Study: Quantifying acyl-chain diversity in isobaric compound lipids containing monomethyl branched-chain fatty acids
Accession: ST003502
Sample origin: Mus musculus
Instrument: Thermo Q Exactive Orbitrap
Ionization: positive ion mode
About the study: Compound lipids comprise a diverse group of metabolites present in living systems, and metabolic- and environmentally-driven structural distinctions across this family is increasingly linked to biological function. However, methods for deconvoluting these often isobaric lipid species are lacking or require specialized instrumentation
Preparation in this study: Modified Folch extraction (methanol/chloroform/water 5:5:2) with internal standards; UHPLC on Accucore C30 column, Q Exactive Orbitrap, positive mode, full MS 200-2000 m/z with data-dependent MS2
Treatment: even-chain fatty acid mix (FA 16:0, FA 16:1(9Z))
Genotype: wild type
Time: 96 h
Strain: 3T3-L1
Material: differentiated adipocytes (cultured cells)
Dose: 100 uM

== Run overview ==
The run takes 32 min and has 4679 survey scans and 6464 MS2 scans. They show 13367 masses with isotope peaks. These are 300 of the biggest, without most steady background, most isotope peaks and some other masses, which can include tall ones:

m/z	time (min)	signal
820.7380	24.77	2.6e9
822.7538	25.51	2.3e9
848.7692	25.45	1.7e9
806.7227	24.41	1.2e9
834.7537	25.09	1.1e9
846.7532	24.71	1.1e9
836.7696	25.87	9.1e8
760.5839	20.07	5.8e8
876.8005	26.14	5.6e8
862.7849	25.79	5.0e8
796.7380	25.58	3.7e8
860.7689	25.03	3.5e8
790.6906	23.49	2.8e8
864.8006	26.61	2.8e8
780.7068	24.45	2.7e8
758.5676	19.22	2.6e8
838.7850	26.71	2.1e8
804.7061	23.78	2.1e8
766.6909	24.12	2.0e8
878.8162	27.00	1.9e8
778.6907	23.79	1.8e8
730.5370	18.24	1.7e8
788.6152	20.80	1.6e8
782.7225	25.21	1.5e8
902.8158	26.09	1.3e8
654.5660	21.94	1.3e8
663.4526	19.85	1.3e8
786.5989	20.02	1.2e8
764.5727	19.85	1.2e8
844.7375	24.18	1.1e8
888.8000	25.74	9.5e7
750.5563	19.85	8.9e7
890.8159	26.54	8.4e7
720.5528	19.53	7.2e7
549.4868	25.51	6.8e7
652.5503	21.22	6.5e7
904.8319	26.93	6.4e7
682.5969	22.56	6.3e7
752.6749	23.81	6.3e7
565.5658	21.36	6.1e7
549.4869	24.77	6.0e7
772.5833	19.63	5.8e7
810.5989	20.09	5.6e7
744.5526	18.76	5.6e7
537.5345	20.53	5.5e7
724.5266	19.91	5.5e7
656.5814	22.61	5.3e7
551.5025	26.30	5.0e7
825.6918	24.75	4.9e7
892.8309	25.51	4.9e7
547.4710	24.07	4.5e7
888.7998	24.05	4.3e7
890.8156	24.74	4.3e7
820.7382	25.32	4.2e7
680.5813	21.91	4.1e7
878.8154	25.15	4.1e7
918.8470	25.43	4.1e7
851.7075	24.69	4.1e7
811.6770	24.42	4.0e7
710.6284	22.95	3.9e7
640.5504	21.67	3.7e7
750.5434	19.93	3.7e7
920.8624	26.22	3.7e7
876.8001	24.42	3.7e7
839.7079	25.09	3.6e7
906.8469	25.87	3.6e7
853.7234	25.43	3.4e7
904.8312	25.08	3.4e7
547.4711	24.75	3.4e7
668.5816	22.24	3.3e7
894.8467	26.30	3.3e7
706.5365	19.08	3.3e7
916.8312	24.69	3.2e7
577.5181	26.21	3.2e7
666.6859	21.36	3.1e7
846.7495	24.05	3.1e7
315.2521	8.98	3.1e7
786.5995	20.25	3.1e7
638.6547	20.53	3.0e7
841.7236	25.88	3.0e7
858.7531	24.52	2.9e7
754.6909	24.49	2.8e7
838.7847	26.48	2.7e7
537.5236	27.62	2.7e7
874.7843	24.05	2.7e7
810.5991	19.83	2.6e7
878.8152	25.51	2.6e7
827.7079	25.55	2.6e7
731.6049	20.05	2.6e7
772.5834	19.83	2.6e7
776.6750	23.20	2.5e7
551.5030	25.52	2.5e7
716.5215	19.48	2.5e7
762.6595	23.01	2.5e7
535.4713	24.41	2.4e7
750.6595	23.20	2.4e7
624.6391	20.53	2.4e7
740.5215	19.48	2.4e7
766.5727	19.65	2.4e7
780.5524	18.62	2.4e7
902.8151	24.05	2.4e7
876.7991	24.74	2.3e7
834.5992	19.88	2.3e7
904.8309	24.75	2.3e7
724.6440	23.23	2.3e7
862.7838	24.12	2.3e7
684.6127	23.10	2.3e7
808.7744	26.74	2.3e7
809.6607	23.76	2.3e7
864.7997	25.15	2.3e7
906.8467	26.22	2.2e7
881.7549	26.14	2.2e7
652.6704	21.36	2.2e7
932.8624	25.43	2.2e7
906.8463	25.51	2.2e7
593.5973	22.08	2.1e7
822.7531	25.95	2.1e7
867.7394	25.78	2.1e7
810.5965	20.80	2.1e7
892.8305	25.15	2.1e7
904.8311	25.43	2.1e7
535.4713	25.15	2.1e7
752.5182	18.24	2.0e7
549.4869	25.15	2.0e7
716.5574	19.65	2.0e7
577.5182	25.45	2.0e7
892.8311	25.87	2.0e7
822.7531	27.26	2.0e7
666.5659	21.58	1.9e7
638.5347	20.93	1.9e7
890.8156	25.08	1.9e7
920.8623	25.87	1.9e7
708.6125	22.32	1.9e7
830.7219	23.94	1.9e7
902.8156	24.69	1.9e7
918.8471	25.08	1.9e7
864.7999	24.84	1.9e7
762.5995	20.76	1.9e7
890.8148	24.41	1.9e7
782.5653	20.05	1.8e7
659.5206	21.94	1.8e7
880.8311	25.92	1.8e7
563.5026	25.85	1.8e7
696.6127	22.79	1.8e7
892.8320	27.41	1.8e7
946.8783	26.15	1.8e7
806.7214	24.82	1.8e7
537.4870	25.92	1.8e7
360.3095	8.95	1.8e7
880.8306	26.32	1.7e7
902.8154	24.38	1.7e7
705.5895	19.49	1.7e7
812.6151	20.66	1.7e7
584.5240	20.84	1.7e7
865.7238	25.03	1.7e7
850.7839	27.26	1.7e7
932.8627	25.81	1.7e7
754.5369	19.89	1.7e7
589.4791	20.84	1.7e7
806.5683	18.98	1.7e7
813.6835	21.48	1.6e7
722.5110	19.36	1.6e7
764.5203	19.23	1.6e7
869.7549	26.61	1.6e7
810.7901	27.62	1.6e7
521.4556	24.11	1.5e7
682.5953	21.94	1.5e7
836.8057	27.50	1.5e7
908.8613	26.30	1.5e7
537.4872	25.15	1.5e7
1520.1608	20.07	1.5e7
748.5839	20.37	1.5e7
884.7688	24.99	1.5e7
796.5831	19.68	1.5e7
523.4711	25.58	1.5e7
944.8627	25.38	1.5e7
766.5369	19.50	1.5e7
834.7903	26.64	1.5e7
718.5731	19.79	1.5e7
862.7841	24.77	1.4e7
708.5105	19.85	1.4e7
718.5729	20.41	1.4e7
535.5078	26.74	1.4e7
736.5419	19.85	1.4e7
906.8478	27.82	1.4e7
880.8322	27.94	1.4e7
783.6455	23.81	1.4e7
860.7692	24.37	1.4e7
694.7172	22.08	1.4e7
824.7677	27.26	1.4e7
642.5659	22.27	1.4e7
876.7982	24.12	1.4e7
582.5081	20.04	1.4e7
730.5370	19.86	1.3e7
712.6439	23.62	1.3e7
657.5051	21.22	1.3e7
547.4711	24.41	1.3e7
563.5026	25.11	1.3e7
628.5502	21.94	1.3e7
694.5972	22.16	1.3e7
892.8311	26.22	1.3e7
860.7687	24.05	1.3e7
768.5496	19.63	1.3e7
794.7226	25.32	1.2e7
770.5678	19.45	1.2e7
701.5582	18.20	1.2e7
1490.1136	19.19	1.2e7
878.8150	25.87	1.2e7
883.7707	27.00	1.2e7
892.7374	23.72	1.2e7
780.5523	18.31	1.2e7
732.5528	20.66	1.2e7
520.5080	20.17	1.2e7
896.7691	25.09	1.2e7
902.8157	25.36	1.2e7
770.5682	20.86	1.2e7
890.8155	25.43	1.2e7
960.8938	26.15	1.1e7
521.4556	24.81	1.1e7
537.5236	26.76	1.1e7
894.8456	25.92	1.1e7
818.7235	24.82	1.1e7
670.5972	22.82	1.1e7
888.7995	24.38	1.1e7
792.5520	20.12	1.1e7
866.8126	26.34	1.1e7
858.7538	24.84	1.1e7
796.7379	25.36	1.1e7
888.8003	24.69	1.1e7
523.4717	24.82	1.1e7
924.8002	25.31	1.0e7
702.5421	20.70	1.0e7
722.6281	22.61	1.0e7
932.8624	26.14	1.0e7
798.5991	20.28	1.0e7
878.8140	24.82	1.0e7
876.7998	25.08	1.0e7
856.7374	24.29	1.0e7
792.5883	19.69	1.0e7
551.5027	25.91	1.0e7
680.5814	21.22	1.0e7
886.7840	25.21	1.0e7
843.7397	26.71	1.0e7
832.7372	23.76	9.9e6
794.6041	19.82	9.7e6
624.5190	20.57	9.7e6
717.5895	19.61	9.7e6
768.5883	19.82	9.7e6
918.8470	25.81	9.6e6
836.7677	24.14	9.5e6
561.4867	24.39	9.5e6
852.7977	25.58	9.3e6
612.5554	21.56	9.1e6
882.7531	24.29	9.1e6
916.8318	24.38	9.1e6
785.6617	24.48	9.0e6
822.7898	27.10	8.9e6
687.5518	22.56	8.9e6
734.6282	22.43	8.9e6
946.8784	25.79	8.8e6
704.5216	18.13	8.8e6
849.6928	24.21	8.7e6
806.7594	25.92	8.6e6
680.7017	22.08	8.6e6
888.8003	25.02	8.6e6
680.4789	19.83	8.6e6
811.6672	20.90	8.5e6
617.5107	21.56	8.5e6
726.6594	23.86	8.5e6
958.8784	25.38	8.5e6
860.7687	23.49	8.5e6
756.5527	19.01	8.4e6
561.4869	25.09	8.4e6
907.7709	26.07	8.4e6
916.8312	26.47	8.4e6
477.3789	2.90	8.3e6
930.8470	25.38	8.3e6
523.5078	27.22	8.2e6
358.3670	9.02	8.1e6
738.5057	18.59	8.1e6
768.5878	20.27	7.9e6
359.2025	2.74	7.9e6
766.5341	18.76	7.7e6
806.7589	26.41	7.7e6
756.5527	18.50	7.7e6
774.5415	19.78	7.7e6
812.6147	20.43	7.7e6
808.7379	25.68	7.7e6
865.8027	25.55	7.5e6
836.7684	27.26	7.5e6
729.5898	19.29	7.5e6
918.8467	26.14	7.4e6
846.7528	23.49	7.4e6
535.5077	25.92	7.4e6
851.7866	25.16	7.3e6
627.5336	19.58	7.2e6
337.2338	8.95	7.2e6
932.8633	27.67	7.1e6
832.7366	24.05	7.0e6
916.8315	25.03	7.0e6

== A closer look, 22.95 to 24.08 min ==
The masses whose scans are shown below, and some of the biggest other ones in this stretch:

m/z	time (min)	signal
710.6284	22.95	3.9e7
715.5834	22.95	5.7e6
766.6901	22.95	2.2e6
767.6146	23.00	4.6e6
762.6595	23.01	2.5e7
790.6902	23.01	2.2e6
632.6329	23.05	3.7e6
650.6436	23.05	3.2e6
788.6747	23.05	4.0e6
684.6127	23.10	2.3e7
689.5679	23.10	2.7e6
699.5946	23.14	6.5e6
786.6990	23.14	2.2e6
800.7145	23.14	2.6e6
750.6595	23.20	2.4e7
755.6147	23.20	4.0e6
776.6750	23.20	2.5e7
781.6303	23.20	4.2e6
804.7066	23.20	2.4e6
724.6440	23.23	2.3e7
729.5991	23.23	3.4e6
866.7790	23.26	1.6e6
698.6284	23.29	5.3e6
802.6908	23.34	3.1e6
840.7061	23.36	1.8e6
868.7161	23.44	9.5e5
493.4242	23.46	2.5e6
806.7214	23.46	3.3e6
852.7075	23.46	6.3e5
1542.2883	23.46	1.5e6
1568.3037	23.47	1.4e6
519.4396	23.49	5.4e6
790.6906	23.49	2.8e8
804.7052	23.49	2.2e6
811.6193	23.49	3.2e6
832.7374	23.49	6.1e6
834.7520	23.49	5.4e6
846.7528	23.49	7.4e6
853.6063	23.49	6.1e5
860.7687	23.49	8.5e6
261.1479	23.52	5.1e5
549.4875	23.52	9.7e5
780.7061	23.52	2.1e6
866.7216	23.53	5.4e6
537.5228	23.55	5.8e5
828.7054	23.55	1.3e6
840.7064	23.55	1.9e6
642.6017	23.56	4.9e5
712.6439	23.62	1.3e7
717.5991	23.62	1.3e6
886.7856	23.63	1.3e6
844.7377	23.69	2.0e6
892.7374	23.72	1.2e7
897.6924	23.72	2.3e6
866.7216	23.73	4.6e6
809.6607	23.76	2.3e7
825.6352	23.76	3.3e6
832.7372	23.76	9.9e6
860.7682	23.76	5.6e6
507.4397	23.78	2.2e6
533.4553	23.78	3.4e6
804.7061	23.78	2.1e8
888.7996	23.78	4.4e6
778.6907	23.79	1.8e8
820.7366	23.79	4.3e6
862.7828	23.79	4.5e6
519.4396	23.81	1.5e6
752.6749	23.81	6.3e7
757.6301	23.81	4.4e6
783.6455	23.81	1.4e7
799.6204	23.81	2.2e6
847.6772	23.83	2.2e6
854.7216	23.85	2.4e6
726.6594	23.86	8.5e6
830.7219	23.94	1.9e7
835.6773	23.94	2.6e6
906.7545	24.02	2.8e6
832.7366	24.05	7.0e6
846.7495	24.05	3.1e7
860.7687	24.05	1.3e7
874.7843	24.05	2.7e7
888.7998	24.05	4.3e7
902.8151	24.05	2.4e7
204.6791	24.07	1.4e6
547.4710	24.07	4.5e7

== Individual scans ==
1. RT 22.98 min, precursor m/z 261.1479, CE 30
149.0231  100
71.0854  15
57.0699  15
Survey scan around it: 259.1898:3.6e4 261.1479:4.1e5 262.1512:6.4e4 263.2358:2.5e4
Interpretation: The ion is C16H21O3+. (p = 1.00). Likely class: Benzene and substituted derivatives.
Peak assignments: 57.0699: C4H9+; 71.0854: C5H11+; 149.0231: C8H5O3+

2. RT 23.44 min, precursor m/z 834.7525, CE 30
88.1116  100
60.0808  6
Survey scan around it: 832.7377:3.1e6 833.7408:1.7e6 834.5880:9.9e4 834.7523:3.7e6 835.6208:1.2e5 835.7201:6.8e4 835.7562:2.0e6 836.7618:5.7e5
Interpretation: Best ion formula, uncertain: C52H100NO6+. (p = 0.89) Likely class: Glycerolipids.

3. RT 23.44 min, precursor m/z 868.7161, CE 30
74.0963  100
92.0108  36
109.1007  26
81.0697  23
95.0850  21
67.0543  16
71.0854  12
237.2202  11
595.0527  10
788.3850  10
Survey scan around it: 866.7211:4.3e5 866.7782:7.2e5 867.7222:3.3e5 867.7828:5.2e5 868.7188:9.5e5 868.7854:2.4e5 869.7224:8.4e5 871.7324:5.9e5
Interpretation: Low-mass fragments fit 109.1007 C8H13+, 95.0850 C7H11+, 81.0697 C6H9+, 74.0963 C4H12N+, 71.0854 C5H11+, 67.0543 C5H7+.

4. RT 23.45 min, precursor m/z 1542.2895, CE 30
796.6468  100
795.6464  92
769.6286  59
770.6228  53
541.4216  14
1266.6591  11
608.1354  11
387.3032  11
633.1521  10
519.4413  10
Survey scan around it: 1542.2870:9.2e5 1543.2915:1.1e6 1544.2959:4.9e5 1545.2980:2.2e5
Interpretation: Best ion formula, uncertain: C98H173O12+. This ion alone may not settle the call. Much of the strong signal is not assigned to this ion.

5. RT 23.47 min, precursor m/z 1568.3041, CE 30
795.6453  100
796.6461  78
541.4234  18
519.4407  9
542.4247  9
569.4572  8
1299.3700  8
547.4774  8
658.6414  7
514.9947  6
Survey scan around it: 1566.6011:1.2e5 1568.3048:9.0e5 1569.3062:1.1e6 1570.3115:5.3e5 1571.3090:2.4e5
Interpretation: The ion is C98H176NaO12+. This ion alone may not settle the call. Much of the strong signal is not assigned to this ion.

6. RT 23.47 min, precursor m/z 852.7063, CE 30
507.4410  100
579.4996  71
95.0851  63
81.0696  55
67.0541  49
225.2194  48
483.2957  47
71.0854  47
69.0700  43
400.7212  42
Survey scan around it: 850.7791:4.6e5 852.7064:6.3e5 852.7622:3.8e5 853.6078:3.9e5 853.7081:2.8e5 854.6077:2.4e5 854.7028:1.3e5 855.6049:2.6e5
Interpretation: Best ion formula, uncertain: C54H94NO6+. (p = 0.61).
Peak assignments: 67.0541: C5H7+; 69.0700: C5H9+; 71.0854: C5H11+; 81.0696: C6H9+; 95.0851: C7H11+; 483.2957: C29H41NO5+•; 507.4410: C32H59O4+; 579.4996: C39H65NO2+•

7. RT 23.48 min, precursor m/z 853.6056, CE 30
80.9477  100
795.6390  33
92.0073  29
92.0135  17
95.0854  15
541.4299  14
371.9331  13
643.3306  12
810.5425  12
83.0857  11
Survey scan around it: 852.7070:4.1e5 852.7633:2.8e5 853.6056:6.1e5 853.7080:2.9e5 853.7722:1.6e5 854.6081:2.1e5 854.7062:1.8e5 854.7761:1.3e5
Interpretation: Low-mass fragments fit 95.0854 C7H11+, 83.0857 C6H11+.

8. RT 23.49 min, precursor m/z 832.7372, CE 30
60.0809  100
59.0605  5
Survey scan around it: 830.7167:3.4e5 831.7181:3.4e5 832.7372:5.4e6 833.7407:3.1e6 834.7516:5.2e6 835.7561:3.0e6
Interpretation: Best ion formula, uncertain: C52H98NO6+. (p = 0.71)

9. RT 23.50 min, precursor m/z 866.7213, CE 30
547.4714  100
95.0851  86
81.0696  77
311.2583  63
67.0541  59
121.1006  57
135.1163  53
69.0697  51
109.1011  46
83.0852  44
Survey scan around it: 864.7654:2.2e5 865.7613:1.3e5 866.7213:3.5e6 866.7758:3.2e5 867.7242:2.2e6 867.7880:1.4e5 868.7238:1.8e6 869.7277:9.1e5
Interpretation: Ion C55H96NO6+, likely [M+NH4]+ of C55H92O6; structure open. (p = 0.99). Likely class: Glycerolipids.
Peak assignments: 67.0541: C5H7+; 69.0697: C5H9+; 81.0696: C6H9+; 83.0852: C6H11+; 95.0851: C7H11+; 109.1011: C8H13+; 121.1006: C9H13+; 135.1163: C10H15+; 311.2583: C19H35O3+; 547.4714: C35H63O4+

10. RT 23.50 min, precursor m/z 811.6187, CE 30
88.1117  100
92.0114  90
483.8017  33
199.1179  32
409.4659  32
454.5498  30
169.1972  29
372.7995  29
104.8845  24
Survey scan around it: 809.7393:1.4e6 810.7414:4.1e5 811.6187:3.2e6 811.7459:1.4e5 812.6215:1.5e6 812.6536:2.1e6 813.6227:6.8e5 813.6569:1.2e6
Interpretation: The ion is C49H88KO6+. This ion alone may not settle the call. Much of the strong signal is not assigned to this ion.

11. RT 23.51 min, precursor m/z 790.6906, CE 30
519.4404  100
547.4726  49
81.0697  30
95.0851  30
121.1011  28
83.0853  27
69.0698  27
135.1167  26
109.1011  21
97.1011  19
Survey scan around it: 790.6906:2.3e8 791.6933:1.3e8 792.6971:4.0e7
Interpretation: Elutes with scan 10, and the two masses fit one molecule, C49H88O6, as [M+K]+ there and [M+NH4]+ here. Level 3: TG 46:3 | C49H88O6 | [M+NH4]+.
Peak assignments: 69.0698: C5H9+; 81.0697: C6H9+; 83.0853: C6H11+; 95.0851: C7H11+; 97.1011: C7H13+; 109.1011: C8H13+; 121.1011: C9H13+; 135.1167: C10H15+; 519.4404: C33H59O4+; 547.4726: C35H63O4+

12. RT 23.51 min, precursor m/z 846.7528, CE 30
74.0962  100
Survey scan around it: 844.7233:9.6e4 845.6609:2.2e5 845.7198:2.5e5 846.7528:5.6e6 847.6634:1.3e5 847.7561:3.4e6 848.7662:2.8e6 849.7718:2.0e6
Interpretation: Best ion formula, uncertain: C53H100NO6+. (p = 0.81).
Peak assignments: 74.0962: C4H12N+

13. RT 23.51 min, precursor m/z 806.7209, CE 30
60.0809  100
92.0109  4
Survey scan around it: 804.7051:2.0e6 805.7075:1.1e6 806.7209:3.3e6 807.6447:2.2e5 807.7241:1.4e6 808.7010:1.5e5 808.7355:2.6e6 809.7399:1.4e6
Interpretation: Best ion formula, uncertain: C50H96NO6+. This scan alone may not settle the call. (p = 0.70)

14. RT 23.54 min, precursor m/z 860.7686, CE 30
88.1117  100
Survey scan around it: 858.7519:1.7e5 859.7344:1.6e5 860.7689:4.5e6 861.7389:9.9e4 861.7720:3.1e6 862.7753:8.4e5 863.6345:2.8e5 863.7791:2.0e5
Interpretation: Best ion formula, uncertain: C54H102NO6+. (p = 0.80)

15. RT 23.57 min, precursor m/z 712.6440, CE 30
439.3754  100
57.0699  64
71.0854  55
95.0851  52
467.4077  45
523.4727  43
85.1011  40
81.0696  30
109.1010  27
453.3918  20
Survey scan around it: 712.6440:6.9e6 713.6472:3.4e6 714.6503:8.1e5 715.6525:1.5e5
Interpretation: Lipid: TG 40:0 (C43H82O6, [M+NH4]+). Sum composition; the individual chains are not resolved.
Peak assignments: 57.0699: C4H9+; 71.0854: C5H11+; 81.0696: C6H9+; 85.1011: C6H13+; 95.0851: C7H11+; 109.1010: C8H13+; 453.3918: C28H53O4+; 467.4077: C29H55O4+

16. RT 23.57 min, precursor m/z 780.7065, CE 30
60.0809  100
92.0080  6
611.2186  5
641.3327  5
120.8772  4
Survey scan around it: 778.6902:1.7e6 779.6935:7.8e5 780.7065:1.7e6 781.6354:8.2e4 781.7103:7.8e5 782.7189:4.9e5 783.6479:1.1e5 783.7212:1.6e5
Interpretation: Best ion formula, uncertain: C48H94NO6+. (p = 0.73)

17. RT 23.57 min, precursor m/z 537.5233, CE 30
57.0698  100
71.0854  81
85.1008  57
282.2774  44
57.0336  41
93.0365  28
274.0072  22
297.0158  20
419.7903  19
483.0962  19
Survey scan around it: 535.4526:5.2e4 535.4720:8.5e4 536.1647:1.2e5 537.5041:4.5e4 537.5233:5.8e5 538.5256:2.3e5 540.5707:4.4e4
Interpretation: Tentative formulas, best first: C35H69O3+, score 0.80. Top candidate: [M+H]+ of C35H68O3. Assuming C35H69O3+: fragment formulas: 85.1008 C6H13+, 71.0854 C5H11+, 57.0698 C4H9+, 57.0336 C3H5O+.

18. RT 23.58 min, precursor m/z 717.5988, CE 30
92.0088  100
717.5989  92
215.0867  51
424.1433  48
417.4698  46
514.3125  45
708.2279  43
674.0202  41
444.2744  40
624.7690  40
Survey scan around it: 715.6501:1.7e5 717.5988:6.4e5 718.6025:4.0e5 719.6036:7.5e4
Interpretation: Comes out with scan 15, and the two masses fit one molecule, C43H82O6, as [M+NH4]+ there and [M+Na]+ here. So this ion is probably C43H82NaO6+.

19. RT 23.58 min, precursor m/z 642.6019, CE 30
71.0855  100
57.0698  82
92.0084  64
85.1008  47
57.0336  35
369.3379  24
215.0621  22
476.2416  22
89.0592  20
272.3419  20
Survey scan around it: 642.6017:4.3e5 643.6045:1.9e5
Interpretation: Low-mass fragments fit 89.0592 C4H9O2+, 85.1008 C6H13+, 71.0855 C5H11+, 57.0698 C4H9+, 57.0336 C3H5O+. Possible markers: 89.0592 (polyethylene glycol unit).

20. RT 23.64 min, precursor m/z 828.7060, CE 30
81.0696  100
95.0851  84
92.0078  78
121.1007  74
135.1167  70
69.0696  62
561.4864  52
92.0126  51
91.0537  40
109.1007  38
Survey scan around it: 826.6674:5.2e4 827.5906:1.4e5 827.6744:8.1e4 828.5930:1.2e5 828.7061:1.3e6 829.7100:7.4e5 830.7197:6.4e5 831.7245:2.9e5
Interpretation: Best ion formula, uncertain: C52H94NO6+. (p = 0.84). Likely class: Glycerolipids.
Peak assignments: 69.0696: C5H9+; 81.0696: C6H9+; 91.0537: C7H7+; 95.0851: C7H11+; 109.1007: C8H13+; 121.1007: C9H13+; 135.1167: C10H15+; 561.4864: C36H65O4+

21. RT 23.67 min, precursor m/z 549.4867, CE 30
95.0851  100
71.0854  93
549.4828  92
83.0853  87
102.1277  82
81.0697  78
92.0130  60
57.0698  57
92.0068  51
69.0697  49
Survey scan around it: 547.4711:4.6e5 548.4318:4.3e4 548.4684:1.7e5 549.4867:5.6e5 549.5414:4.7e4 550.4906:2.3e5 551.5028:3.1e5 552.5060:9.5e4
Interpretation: Low-mass fragments fit 102.1277 C6H16N+, 95.0851 C7H11+, 83.0853 C6H11+, 81.0697 C6H9+, 71.0854 C5H11+, 69.0697 C5H9+, 57.0698 C4H9+.

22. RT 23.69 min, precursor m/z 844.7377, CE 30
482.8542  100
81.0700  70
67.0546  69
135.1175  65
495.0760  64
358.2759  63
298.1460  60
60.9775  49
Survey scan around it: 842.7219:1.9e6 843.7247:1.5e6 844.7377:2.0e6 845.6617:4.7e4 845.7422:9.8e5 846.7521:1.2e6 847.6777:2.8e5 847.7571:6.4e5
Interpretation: Best ion formula, uncertain: C53H98NO6+.

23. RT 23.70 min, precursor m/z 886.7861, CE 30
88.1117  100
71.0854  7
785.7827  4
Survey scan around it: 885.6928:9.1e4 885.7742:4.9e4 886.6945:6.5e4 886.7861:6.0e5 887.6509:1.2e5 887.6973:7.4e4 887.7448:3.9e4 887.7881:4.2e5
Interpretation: Best ion formula, uncertain: C56H104NO6+. This scan alone may not settle the call. (p = 0.79).
Peak assignments: 71.0854: C5H11+

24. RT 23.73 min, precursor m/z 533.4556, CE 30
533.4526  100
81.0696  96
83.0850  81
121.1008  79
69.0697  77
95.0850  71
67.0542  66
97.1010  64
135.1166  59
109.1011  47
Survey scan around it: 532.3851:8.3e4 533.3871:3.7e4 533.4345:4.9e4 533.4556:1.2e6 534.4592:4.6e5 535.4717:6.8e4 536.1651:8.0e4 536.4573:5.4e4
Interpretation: Best ion formula, uncertain: C34H61O4+. (p = 0.74).
Peak assignments: 67.0542: C5H7+; 69.0697: C5H9+; 81.0696: C6H9+; 83.0850: C6H11+; 95.0850: C7H11+; 97.1010: C7H13+; 109.1011: C8H13+; 121.1008: C9H13+; 135.1166: C10H15+; 533.4526: precursor

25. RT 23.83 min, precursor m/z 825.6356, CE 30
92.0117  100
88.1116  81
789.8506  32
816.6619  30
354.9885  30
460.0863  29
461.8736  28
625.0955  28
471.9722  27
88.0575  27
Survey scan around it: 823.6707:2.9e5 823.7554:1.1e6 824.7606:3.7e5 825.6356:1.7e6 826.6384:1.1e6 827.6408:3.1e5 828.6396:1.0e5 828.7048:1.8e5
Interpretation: The ion is C50H90KO6+. This ion alone may not settle the call. Much of the strong signal is not assigned to this ion.

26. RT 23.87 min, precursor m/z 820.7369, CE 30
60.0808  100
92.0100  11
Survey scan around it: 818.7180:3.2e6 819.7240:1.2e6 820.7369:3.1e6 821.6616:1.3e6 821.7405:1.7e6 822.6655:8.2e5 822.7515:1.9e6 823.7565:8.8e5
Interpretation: Best ion formula, uncertain: C51H98NO6+. (p = 0.77) Likely class: Glycerolipids.

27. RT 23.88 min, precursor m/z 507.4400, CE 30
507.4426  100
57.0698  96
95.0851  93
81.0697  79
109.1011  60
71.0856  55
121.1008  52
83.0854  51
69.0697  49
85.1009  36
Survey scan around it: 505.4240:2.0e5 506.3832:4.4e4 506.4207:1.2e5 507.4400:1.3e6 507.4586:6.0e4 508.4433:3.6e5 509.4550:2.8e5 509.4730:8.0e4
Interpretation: Low-mass fragments fit 121.1008 C9H13+, 109.1011 C8H13+, 95.0851 C7H11+, 85.1009 C6H13+, 83.0854 C6H11+, 81.0697 C6H9+, 71.0856 C5H11+, 69.0697 C5H9+, 57.0698 C4H9+.

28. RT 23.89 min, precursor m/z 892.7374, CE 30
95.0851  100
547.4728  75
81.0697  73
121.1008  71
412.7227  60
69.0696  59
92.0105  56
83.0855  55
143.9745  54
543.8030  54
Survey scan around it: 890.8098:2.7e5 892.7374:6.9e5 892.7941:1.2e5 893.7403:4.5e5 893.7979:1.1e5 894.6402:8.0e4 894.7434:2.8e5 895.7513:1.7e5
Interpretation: Best ion formula, uncertain: C57H98NO6+. (p = 0.87). Likely class: Glycerolipids.
Peak assignments: 69.0696: C5H9+; 81.0697: C6H9+; 83.0855: C6H11+; 95.0851: C7H11+; 121.1008: C9H13+; 547.4728: C38H61NO+•

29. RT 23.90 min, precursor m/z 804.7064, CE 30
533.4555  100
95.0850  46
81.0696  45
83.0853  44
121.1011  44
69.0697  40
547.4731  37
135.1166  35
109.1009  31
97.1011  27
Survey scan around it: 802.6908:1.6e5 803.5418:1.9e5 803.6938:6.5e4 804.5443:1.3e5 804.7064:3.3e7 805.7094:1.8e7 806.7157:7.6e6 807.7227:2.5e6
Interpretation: Appears at about the same time as scan 25, and the two masses fit one molecule, C50H90O6, as [M+K]+ there and [M+NH4]+ here. Level 3: TG 47:3 | C50H90O6 | [M+NH4]+. Only the total of carbons and double bonds is known.
Peak assignments: 69.0697: C5H9+; 81.0696: C6H9+; 83.0853: C6H11+; 95.0850: C7H11+; 97.1011: C7H13+; 109.1009: C8H13+; 121.1011: C9H13+; 135.1166: C10H15+; 533.4555: C34H61O4+

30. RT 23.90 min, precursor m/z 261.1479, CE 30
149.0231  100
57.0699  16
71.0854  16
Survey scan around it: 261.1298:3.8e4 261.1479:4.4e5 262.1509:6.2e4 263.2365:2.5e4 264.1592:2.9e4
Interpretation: The ion is C16H21O3+. (p = 1.00). Likely class: Benzene and substituted derivatives.
Peak assignments: 57.0699: C4H9+; 71.0854: C5H11+; 149.0231: C8H5O3+

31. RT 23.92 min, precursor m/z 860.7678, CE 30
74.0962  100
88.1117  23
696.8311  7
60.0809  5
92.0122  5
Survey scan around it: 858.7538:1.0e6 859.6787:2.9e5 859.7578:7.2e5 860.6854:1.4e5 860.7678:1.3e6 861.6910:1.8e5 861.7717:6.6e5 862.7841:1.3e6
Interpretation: Best ion formula, uncertain: C54H102NO6+. (p = 0.67)

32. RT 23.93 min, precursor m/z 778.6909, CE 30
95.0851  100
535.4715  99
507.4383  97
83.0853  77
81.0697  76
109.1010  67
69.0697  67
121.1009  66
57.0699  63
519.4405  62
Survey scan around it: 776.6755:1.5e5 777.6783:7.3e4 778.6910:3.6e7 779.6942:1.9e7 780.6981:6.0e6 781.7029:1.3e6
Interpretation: triacylglycerol; TG 45:2; C48H88O6; [M+NH4]+.
Peak assignments: 57.0699: C4H9+; 69.0697: C5H9+; 81.0697: C6H9+; 83.0853: C6H11+; 95.0851: C7H11+; 109.1010: C8H13+; 121.1009: C9H13+; 507.4383: C32H59O4+; 519.4405: C33H59O4+; 535.4715: C34H63O4+

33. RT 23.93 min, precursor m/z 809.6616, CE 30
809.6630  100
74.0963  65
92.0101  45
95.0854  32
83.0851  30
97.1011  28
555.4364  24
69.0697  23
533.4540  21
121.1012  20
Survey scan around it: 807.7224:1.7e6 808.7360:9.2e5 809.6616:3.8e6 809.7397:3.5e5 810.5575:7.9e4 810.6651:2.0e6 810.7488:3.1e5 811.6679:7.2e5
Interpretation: Elutes with scan 29, and the two masses fit one molecule, C50H90O6, as [M+NH4]+ there and [M+Na]+ here. So this ion is probably C50H90NaO6+.
Peak assignments: 69.0697: C5H9+; 83.0851: C6H11+; 95.0854: C7H11+; 97.1011: C7H13+; 121.1012: C9H13+; 555.4364: C34H60NaO4+; 809.6630: precursor

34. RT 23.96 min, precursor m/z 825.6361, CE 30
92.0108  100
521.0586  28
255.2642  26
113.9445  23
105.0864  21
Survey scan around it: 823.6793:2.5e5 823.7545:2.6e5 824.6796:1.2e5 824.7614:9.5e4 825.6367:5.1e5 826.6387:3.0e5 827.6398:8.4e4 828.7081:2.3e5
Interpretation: Appears at about the same time as scan 29, and the two masses fit one molecule, C50H90O6, as [M+NH4]+ there and [M+K]+ here. The ion is then C50H90KO6+.

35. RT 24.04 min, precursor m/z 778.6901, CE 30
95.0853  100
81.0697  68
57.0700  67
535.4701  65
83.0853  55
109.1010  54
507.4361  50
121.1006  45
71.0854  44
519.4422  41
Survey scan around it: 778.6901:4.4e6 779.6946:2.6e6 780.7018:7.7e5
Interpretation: [M+NH4]+ of TG 45:2, C48H88O6 (rule-based lipid annotation).
Peak assignments: 57.0700: C4H9+; 71.0854: C5H11+; 81.0697: C6H9+; 83.0853: C6H11+; 95.0853: C7H11+; 109.1010: C8H13+; 121.1006: C9H13+; 535.4701: C34H63O4+

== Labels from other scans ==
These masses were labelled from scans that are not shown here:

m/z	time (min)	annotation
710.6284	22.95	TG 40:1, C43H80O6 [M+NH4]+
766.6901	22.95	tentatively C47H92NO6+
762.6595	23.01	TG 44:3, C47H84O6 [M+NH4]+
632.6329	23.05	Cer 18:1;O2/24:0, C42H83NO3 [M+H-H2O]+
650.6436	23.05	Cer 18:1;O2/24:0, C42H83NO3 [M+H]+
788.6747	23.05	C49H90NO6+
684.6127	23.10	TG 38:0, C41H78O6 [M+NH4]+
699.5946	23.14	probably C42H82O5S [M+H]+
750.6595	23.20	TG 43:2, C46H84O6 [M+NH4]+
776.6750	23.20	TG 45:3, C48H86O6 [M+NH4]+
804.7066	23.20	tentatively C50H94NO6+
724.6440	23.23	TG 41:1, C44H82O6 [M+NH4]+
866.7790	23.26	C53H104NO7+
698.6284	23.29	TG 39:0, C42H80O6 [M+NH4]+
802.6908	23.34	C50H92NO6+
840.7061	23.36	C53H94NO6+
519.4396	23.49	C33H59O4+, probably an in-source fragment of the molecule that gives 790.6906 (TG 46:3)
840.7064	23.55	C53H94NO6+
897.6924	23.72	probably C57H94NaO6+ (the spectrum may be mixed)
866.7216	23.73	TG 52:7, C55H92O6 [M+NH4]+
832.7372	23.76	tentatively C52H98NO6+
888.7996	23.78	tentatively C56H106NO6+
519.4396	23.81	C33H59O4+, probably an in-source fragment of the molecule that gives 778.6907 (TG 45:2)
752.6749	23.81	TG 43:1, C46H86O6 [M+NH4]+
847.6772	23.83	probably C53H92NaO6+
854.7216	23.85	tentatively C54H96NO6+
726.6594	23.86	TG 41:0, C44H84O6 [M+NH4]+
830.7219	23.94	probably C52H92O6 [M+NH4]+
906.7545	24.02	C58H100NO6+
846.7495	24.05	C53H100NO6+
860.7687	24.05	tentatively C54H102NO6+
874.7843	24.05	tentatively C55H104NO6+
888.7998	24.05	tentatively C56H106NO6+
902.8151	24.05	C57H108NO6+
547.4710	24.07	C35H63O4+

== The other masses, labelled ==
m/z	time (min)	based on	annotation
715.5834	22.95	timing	probably [M+Na]+ of the molecule that gives 710.6284 (TG 40:1)
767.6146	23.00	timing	probably [M+Na]+ of the molecule that gives 762.6595 (TG 44:3)
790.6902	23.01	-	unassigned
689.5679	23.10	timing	probably [M+Na]+ of the molecule that gives 684.6127 (TG 38:0)
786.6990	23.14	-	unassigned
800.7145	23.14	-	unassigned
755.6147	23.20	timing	probably [M+Na]+ of the molecule that gives 750.6595 (TG 43:2)
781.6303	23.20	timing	probably [M+Na]+ of the molecule that gives 776.6750 (TG 45:3)
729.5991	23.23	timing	probably [M+Na]+ of the molecule that gives 724.6440 (TG 41:1)
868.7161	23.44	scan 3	unassigned
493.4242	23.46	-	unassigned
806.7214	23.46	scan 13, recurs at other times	tentatively C50H96NO6+ (perhaps background, or a peak's tail)
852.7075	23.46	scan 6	tentatively C54H94NO6+
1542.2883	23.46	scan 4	tentatively C98H173O12+ (the spectrum may be mixed)
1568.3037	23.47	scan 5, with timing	probably [2M+Na]+ of the molecule that gives 790.6906 (TG 46:3)
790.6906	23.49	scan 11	TG 46:3, C49H88O6 [M+NH4]+
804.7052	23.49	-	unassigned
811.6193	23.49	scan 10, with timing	probably [M+K]+ of the molecule that gives 790.6906 (TG 46:3)
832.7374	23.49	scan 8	tentatively C52H98NO6+
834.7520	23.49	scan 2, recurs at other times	tentatively C52H100NO6+ (perhaps background, or a peak's tail)
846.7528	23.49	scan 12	tentatively C53H100NO6+
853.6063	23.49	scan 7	unassigned
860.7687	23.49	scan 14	tentatively C54H102NO6+
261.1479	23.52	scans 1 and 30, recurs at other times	C16H21O3+ (perhaps background, or a peak's tail)
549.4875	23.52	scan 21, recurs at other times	unassigned (perhaps background, or a peak's tail)
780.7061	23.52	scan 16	tentatively C48H94NO6+
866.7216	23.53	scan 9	probably C55H92O6 [M+NH4]+
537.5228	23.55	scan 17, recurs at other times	unassigned (perhaps background, or a peak's tail)
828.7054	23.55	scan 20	tentatively C52H94NO6+
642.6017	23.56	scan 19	unassigned
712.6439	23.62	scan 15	TG 40:0, C43H82O6 [M+NH4]+
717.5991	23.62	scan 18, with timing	probably [M+Na]+ of the molecule that gives 712.6439 (TG 40:0)
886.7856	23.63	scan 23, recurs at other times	tentatively C56H104NO6+ (perhaps background, or a peak's tail)
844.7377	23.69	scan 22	tentatively C53H98NO6+
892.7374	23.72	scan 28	tentatively C57H98NO6+
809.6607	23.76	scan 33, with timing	probably [M+Na]+ of the molecule that gives 804.7061 (TG 47:3)
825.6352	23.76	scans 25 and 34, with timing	probably [M+K]+ of the molecule that gives 804.7061 (TG 47:3)
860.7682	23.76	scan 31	tentatively C54H102NO6+
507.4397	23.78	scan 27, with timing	probably an in-source fragment of the molecule that gives 778.6907 (TG 45:2)
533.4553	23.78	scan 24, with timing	C34H61O4+, probably an in-source fragment of the molecule that gives 804.7061 (TG 47:3)
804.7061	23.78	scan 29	TG 47:3, C50H90O6 [M+NH4]+
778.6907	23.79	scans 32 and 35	TG 45:2, C48H88O6 [M+NH4]+
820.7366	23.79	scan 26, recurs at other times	tentatively C51H98NO6+ (perhaps background, or a peak's tail)
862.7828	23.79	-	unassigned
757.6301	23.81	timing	probably [M+Na]+ of the molecule that gives 752.6749 (TG 43:1)
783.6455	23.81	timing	probably [M+Na]+ of the molecule that gives 778.6907 (TG 45:2)
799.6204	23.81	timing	probably [M+K]+ of the molecule that gives 778.6907 (TG 45:2)
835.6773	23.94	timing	probably [M+Na]+ of the molecule that gives 830.7219 (C52H92O6)
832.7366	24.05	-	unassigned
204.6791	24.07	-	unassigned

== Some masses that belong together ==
- At 22.95 min, 2 masses probably come from one molecule, TG 40:1 (C43H80O6): 710.6284 [M+NH4]+ and 715.5834 [M+Na]+.
- At 23.01 min, 2 masses probably come from one molecule, TG 44:3 (C47H84O6): 762.6595 [M+NH4]+ and 767.6146 [M+Na]+.
- At 23.10 min, 2 masses probably come from one molecule, TG 38:0 (C41H78O6): 684.6127 [M+NH4]+ and 689.5679 [M+Na]+.
- At 23.20 min, 2 masses probably come from one molecule, TG 45:3 (C48H86O6): 776.6750 [M+NH4]+ and 781.6303 [M+Na]+.
- At 23.20 min, 2 masses probably come from one molecule, TG 43:2 (C46H84O6): 750.6595 [M+NH4]+ and 755.6147 [M+Na]+.
- At 23.23 min, 2 masses probably come from one molecule, TG 41:1 (C44H82O6): 724.6440 [M+NH4]+ and 729.5991 [M+Na]+.
- At 23.49 min, 4 masses probably come from one molecule, TG 46:3 (C49H88O6): 790.6906 [M+NH4]+, 811.6193 [M+K]+, 1568.3037 [2M+Na]+ and 519.4396 fragment.
- At 23.62 min, 2 masses probably come from one molecule, TG 40:0 (C43H82O6): 712.6439 [M+NH4]+ and 717.5991 [M+Na]+.
- At 23.78 min, 4 masses probably come from one molecule, TG 47:3 (C50H90O6): 804.7061 [M+NH4]+, 809.6607 [M+Na]+, 825.6352 [M+K]+ and 533.4553 fragment.
- At 23.79 min, 5 masses probably come from one molecule, TG 45:2 (C48H88O6): 778.6907 [M+NH4]+, 783.6455 [M+Na]+, 799.6204 [M+K]+, 507.4397 fragment and 519.4396 fragment.
- At 23.81 min, 2 masses probably come from one molecule, TG 43:1 (C46H86O6): 752.6749 [M+NH4]+ and 757.6301 [M+Na]+.
- At 23.94 min, 2 masses probably come from one molecule, C52H92O6: 830.7219 [M+NH4]+ and 835.6773 [M+Na]+.